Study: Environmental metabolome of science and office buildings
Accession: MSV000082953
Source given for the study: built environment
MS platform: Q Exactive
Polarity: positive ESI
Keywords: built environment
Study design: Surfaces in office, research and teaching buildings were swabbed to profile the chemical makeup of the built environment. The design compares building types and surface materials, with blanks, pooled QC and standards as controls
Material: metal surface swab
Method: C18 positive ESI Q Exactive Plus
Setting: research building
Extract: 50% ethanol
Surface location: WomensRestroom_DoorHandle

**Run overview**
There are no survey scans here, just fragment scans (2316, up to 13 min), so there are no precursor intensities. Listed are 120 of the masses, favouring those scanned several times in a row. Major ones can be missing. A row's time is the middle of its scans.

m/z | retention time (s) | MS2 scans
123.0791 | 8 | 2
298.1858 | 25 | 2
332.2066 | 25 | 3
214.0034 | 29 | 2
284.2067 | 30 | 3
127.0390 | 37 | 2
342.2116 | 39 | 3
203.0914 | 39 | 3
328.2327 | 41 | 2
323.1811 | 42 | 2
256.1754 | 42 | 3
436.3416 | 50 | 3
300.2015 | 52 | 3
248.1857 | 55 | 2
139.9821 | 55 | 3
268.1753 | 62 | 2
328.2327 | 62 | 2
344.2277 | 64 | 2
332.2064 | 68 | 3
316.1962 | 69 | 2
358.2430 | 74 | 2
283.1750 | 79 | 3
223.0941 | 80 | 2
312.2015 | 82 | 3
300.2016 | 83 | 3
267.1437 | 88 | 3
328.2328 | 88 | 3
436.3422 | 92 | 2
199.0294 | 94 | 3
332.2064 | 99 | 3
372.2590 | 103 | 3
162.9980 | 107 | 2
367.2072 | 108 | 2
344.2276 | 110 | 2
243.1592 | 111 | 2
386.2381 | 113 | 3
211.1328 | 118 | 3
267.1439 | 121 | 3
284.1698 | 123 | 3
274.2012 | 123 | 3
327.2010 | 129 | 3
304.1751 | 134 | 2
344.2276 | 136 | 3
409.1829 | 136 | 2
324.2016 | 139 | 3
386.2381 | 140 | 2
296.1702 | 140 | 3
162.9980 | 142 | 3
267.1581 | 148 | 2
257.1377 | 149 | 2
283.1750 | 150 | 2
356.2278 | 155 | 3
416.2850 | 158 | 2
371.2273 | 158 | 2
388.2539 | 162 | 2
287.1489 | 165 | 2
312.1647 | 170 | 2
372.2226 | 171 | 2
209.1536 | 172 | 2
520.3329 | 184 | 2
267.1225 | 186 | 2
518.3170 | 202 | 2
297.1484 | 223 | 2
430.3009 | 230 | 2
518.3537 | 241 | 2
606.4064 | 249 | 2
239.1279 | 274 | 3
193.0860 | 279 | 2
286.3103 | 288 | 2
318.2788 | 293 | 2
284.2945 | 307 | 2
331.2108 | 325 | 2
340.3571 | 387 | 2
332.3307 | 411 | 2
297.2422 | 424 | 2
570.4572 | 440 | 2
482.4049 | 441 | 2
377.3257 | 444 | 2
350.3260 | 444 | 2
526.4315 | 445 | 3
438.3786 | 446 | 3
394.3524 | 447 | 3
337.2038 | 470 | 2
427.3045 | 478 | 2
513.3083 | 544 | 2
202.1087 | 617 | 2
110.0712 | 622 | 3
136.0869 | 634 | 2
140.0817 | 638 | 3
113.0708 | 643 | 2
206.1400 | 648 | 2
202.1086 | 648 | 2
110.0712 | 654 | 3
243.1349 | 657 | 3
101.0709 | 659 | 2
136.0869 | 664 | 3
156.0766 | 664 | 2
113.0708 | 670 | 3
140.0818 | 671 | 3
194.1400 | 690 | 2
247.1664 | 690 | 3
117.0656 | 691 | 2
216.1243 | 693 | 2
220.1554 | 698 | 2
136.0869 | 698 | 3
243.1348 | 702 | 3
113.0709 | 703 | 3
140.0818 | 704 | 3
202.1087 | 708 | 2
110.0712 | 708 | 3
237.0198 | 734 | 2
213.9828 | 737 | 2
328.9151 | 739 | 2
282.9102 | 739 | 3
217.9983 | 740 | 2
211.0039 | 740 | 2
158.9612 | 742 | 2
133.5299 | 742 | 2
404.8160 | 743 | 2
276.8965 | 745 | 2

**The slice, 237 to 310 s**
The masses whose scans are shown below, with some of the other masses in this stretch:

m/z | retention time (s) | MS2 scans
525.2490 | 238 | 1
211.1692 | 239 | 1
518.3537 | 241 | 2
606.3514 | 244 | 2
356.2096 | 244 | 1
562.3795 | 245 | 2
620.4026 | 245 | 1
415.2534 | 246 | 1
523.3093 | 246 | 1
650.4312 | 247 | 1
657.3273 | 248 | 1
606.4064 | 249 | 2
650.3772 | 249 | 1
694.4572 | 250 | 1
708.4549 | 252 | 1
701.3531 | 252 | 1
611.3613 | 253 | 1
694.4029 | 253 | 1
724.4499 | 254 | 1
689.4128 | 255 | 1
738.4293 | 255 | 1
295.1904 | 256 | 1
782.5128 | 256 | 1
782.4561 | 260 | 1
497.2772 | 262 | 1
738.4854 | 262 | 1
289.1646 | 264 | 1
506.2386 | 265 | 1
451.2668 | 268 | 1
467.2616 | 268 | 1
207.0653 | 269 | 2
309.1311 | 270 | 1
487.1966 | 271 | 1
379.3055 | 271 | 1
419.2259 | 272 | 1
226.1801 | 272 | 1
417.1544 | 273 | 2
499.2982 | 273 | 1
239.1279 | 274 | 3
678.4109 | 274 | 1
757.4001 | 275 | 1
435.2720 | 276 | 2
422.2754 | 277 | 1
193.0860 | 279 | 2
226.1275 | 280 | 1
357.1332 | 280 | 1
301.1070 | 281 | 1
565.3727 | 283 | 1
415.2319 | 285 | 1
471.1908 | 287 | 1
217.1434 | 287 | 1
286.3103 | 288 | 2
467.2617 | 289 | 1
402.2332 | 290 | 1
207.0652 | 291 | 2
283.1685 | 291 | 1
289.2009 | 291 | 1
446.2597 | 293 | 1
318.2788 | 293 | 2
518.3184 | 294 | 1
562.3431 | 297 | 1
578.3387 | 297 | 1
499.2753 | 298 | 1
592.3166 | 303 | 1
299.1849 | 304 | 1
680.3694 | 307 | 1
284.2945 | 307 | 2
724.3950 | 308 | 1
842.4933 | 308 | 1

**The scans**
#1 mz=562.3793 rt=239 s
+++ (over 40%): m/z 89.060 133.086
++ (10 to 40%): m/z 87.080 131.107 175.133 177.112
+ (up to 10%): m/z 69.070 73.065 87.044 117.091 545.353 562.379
Likely formula C25H52O12 ([M+NH4]+, ion C25H56NO12+). Likely class: Organooxygen compounds.
Structure candidates for C25H52O12 [M+NH4]+, most likely first:
- CCCOCCOCCOCCOCCOCCOCCOCCOCCOCCOCCOCCO, p=0.43
- CC(C)OCCOCCOCCOCCOCCOCCOCCOCCOCCOCCOCCO, p=0.24
- not listed, p=0.33

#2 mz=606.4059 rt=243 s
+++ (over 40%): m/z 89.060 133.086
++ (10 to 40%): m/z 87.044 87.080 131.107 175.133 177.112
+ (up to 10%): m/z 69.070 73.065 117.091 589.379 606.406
Level 3: related to the [M+NH4]+ ion of dodecaethylene glycol, OCCOCCOCCOCCOCCOCCOCCOCCOCCOCCOCCOCCO, with +C3H6 (+42.0470 Da). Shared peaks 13, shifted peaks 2. Formula C27H56O13, [M+NH4]+. The link is tentative.

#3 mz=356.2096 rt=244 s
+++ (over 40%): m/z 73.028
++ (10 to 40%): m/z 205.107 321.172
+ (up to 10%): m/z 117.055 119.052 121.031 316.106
Mass differences fit H2O + NH3 to 321.172. Fragments with one fitting formula: 73.028 C3H5O2+. Candidate ion formulas, none certain: C15H34NO6S+, score 0.29; C17H31N3O3P+, score 0.17. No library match.

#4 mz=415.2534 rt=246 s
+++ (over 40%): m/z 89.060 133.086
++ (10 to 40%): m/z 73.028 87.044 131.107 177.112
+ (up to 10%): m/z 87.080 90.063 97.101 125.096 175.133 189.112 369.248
Likely Nonaethylene glycol, OCCOCCOCCOCCOCCOCCOCCOCCOCCO (C18H38O10, [M+H]+). A better scan would help confirm this.
Structure candidates for C18H38O10 [M+H]+, most likely first:
- Nonaethylene glycol, OCCOCCOCCOCCOCCOCCOCCOCCOCCO, p=0.83
- not listed, p=0.17

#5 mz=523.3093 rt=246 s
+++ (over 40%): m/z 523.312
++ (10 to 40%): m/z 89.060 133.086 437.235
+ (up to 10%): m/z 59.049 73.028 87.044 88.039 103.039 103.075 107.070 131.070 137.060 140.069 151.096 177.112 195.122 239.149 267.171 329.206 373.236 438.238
Fragments with one fitting formula: 103.039 C4H7O3+, 89.060 C4H9O2+, 87.044 C4H7O2+, 73.028 C3H5O2+, 59.049 C3H7O+. Commonly read as 89.060 (polyethylene glycol unit), though other structures fit. No confident formula. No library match.

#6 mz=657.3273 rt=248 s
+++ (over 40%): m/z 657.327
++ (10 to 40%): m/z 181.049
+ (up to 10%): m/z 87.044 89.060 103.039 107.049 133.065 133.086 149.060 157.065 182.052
Fragments with one fitting formula: 107.049 C7H7O+, 89.060 C4H9O2+, 87.044 C4H7O2+. Commonly read as 89.060 (polyethylene glycol unit), though other structures fit. Candidate ion formulas, none certain: C36H49O11+, score 0.79. If right, neutral C36H48O11, [M+H]+. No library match.

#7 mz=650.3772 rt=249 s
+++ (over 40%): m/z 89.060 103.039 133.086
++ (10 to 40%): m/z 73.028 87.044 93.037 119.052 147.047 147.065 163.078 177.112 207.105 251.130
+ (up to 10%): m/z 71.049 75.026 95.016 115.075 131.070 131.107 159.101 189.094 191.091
Fragments with one fitting formula: 147.065 C6H11O4+, 103.039 C4H7O3+, 89.060 C4H9O2+, 87.044 C4H7O2+, 73.028 C3H5O2+. Commonly read as 89.060 (polyethylene glycol unit), though other structures fit. No confident formula. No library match.

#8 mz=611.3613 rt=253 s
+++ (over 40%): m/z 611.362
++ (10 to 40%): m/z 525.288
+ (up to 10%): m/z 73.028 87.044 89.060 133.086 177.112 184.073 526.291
Appears at about the same time as scan 2, and the two masses fit one molecule, C27H56O13, as [M+NH4]+ there and [M+Na]+ here. The ion is then C27H56NaO13+.

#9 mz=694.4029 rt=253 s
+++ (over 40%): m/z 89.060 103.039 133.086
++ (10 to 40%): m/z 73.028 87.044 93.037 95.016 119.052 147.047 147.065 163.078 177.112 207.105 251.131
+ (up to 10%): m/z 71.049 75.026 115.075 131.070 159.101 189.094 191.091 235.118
Fragments with one fitting formula: 147.065 C6H11O4+, 103.039 C4H7O3+, 89.060 C4H9O2+, 87.044 C4H7O2+, 73.028 C3H5O2+. Commonly read as 89.060 (polyethylene glycol unit), though other structures fit. No confident formula. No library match.

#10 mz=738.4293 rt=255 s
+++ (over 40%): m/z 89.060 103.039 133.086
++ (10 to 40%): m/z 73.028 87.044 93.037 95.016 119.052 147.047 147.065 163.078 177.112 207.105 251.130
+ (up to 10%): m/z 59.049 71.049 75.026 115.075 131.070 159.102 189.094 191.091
Fragments with one fitting formula: 147.065 C6H11O4+, 103.039 C4H7O3+, 89.060 C4H9O2+, 87.044 C4H7O2+, 73.028 C3H5O2+. Commonly read as 89.060 (polyethylene glycol unit), though other structures fit. No confident formula. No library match.

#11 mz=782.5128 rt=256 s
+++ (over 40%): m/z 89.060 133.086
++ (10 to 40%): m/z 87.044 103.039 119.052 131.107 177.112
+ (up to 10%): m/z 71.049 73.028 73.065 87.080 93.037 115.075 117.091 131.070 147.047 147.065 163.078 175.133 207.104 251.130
Fragments with one fitting formula: 131.107 C7H15O2+, 103.039 C4H7O3+, 89.060 C4H9O2+, 87.044 C4H7O2+, 73.028 C3H5O2+. Commonly read as 89.060 (polyethylene glycol unit), though other structures fit. No confident formula. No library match.

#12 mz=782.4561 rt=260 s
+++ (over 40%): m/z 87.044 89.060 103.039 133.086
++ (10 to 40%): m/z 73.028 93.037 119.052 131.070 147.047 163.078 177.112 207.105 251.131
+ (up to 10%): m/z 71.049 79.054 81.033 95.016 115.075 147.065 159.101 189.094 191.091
Fragments with one fitting formula: 131.070 C6H11O3+, 103.039 C4H7O3+, 89.060 C4H9O2+, 87.044 C4H7O2+, 73.028 C3H5O2+. Commonly read as 89.060 (polyethylene glycol unit), though other structures fit. No confident formula. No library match.

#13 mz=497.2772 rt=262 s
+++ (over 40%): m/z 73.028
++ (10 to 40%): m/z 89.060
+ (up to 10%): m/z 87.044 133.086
Fragments with one fitting formula: 89.060 C4H9O2+, 87.044 C4H7O2+, 73.028 C3H5O2+. Commonly read as 89.060 (polyethylene glycol unit), though other structures fit. Candidate ion formulas, none certain: C23H45O9S+, score 0.14. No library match.

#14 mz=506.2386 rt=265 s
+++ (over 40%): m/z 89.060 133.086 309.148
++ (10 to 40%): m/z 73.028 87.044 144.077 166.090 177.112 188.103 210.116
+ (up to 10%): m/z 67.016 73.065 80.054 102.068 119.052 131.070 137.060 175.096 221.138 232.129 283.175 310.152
Likely formula C26H32O9 ([M+NH4]+, ion C26H36NO9+). A better scan would help confirm this.

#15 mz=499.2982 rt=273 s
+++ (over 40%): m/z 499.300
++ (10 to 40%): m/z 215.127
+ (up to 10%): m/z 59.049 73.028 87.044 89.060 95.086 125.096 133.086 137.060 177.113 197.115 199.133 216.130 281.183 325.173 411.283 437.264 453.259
Fragments with one fitting formula: 125.096 C8H13O+, 89.060 C4H9O2+, 87.044 C4H7O2+, 73.028 C3H5O2+, 59.049 C3H7O+. Commonly read as 89.060 (polyethylene glycol unit), though other structures fit. No confident formula. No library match.

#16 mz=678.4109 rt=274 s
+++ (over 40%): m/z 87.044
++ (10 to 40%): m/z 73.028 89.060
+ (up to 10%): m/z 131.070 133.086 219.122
Fragments with one fitting formula: 89.060 C4H9O2+, 87.044 C4H7O2+, 73.028 C3H5O2+. No confident formula. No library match.

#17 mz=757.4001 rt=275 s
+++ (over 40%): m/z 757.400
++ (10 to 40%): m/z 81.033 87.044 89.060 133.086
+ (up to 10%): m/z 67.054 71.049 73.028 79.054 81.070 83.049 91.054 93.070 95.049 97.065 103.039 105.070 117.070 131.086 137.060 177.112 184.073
Fragments with one fitting formula: 89.060 C4H9O2+, 87.044 C4H7O2+, 83.049 C5H7O+, 81.033 C5H5O+, 73.028 C3H5O2+. Commonly read as 89.060 (polyethylene glycol unit), though other structures fit. Candidate ion formulas, none certain: C38H61O15+, score 0.85. If right, neutral C38H60O15, [M+H]+. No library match.

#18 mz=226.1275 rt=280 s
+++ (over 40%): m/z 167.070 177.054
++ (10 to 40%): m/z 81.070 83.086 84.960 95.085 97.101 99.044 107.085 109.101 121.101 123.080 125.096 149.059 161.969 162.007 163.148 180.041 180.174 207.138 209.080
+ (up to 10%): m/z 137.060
Fragments with one fitting formula: 125.096 C8H13O+, 109.101 C8H13+, 107.085 C8H11+, 95.085 C7H11+, 81.070 C6H9+. No confident formula. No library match.

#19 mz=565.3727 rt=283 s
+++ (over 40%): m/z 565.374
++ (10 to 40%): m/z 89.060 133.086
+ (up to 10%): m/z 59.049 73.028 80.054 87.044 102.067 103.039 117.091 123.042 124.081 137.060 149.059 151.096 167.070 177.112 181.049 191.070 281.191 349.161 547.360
Ion formula probably C32H53O8+. This ion alone may not settle the call.

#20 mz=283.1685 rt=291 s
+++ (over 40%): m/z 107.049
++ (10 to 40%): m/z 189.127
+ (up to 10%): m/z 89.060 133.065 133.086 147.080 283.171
Ion formula C19H23O2+; adduct and structure open.
Structure candidates for C19H24O3 [M+H-H2O]+, most likely first:
- Centrolobol, Oc1ccc(CCCCC(O)CCc2ccc(O)cc2)cc1, p=0.10
- not listed, p=0.90

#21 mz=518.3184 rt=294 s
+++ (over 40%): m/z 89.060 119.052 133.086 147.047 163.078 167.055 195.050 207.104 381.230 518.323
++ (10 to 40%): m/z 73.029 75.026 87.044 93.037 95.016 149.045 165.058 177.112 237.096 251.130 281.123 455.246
Fragments with one fitting formula: 149.045 C5H9O5+, 89.060 C4H9O2+, 87.044 C4H7O2+, 73.029 C3H5O2+. Commonly read as 89.060 (polyethylene glycol unit), though other structures fit. No confident formula. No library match.

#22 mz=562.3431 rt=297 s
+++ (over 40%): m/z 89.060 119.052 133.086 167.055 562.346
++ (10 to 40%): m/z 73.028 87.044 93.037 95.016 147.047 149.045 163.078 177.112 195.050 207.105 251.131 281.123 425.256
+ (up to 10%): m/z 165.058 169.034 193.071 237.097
Ion formula probably C24H52NO13+. This spectrum alone may not be enough to confirm it.

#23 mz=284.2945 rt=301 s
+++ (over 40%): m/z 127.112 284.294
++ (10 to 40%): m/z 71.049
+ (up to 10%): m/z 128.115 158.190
Ion formula C18H38NO+; adduct and structure open.

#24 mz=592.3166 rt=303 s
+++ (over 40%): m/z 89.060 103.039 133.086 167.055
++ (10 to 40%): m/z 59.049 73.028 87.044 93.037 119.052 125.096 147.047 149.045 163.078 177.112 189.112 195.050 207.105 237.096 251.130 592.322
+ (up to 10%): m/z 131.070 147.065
Fragments with one fitting formula: 103.039 C4H7O3+, 89.060 C4H9O2+, 87.044 C4H7O2+, 73.028 C3H5O2+, 59.049 C3H7O+. Commonly read as 89.060 (polyethylene glycol unit), though other structures fit. No confident formula. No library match.

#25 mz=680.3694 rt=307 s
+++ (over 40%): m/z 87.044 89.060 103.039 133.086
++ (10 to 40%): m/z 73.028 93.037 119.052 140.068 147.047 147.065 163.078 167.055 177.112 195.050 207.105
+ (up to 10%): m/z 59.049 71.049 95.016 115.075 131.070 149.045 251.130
Fragments with one fitting formula: 131.070 C6H11O3+, 103.039 C4H7O3+, 89.060 C4H9O2+, 87.044 C4H7O2+, 73.028 C3H5O2+. Commonly read as 89.060 (polyethylene glycol unit), though other structures fit. No confident formula. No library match.

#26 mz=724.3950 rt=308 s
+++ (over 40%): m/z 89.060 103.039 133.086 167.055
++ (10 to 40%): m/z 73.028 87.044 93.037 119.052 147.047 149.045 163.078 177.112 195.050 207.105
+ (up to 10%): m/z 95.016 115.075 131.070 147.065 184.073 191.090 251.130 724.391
Fragments with one fitting formula: 149.045 C5H9O5+, 103.039 C4H7O3+, 89.060 C4H9O2+, 87.044 C4H7O2+, 73.028 C3H5O2+. Commonly read as 89.060 (polyethylene glycol unit), though other structures fit. Candidate ion formulas, none certain: C34H62NO13S+, score 0.08. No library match.

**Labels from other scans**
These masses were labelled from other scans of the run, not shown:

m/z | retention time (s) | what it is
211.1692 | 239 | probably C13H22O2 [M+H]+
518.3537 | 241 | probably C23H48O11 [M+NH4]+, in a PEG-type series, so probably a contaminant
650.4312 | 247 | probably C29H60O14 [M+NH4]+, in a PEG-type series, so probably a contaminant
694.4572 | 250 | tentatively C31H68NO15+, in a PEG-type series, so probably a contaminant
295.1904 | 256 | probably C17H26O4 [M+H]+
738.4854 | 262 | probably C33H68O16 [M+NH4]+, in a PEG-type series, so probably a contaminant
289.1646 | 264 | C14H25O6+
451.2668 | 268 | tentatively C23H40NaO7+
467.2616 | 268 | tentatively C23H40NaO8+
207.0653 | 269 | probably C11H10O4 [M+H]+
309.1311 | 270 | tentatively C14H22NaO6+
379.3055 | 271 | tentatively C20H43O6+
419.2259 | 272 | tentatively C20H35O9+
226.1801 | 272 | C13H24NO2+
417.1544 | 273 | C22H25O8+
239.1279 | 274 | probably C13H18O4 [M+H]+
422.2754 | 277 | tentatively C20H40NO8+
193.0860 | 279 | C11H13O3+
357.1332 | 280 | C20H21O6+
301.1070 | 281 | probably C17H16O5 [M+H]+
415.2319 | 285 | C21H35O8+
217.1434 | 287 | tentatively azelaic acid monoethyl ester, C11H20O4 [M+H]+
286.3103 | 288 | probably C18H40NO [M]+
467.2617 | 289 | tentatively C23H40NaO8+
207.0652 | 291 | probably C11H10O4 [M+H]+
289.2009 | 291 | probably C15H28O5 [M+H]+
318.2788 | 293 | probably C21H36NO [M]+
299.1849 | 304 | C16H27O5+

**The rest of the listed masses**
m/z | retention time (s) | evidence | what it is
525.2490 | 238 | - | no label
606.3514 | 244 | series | probably an ethoxylated polymer, one of a series with steps of C2H4O
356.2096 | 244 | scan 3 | no label
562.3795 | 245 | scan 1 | probably C25H52O12 [M+NH4]+, in a PEG-type series, so probably a contaminant
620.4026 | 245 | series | probably an ethoxylated polymer, one of a series with steps of C2H4O
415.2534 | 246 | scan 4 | likely Nonaethylene glycol, C18H38O10 [M+H]+, usually a lab contaminant
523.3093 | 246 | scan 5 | no label
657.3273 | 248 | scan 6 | no label
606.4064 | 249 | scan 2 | probably C27H56O13 [M+NH4]+, in a PEG-type series, so probably a contaminant
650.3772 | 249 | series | probably an ethoxylated polymer, one of a series with steps of C2H4O
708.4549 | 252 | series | probably an ethoxylated polymer, one of a series with steps of C2H4O
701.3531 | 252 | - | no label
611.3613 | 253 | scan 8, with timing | probably [M+Na]+ of the molecule that gives 606.4064 (C27H56O13), in a PEG-type series, so probably a contaminant
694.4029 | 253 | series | probably an ethoxylated polymer, one of a series with steps of C2H4O
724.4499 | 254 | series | probably an ethoxylated polymer, one of a series with steps of C2H4O
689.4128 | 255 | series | probably an ethoxylated polymer, one of a series with steps of C2H4O
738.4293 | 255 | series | probably an ethoxylated polymer, one of a series with steps of C2H4O
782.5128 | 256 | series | probably an ethoxylated polymer, one of a series with steps of C2H4O
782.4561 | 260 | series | probably an ethoxylated polymer, one of a series with steps of C2H4O
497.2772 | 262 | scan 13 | no label
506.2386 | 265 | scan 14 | probably C26H32O9 [M+NH4]+
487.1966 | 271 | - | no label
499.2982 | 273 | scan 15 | no label
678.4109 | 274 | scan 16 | no label
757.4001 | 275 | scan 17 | no label
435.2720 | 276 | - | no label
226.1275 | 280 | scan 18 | no label
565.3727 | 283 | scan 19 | tentatively C32H53O8+
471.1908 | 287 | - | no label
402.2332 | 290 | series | probably an ethoxylated polymer, one of a series with steps of C2H4O
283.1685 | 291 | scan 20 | C19H23O2+
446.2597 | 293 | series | probably an ethoxylated polymer, one of a series with steps of C2H4O
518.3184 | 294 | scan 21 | no label
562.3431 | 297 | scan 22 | tentatively C24H52NO13+
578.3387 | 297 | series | probably an ethoxylated polymer, one of a series with steps of C2H4O
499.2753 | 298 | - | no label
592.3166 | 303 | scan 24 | no label
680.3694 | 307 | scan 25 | no label
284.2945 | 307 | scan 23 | C18H38NO+
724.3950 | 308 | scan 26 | no label
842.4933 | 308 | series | probably an ethoxylated polymer, one of a series with steps of C2H4O

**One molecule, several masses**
- At 249 s, 2 masses probably come from one molecule, C27H56O13, in a PEG-type series, so probably a contaminant: 606.4064 [M+NH4]+ and 611.3613 [M+Na]+.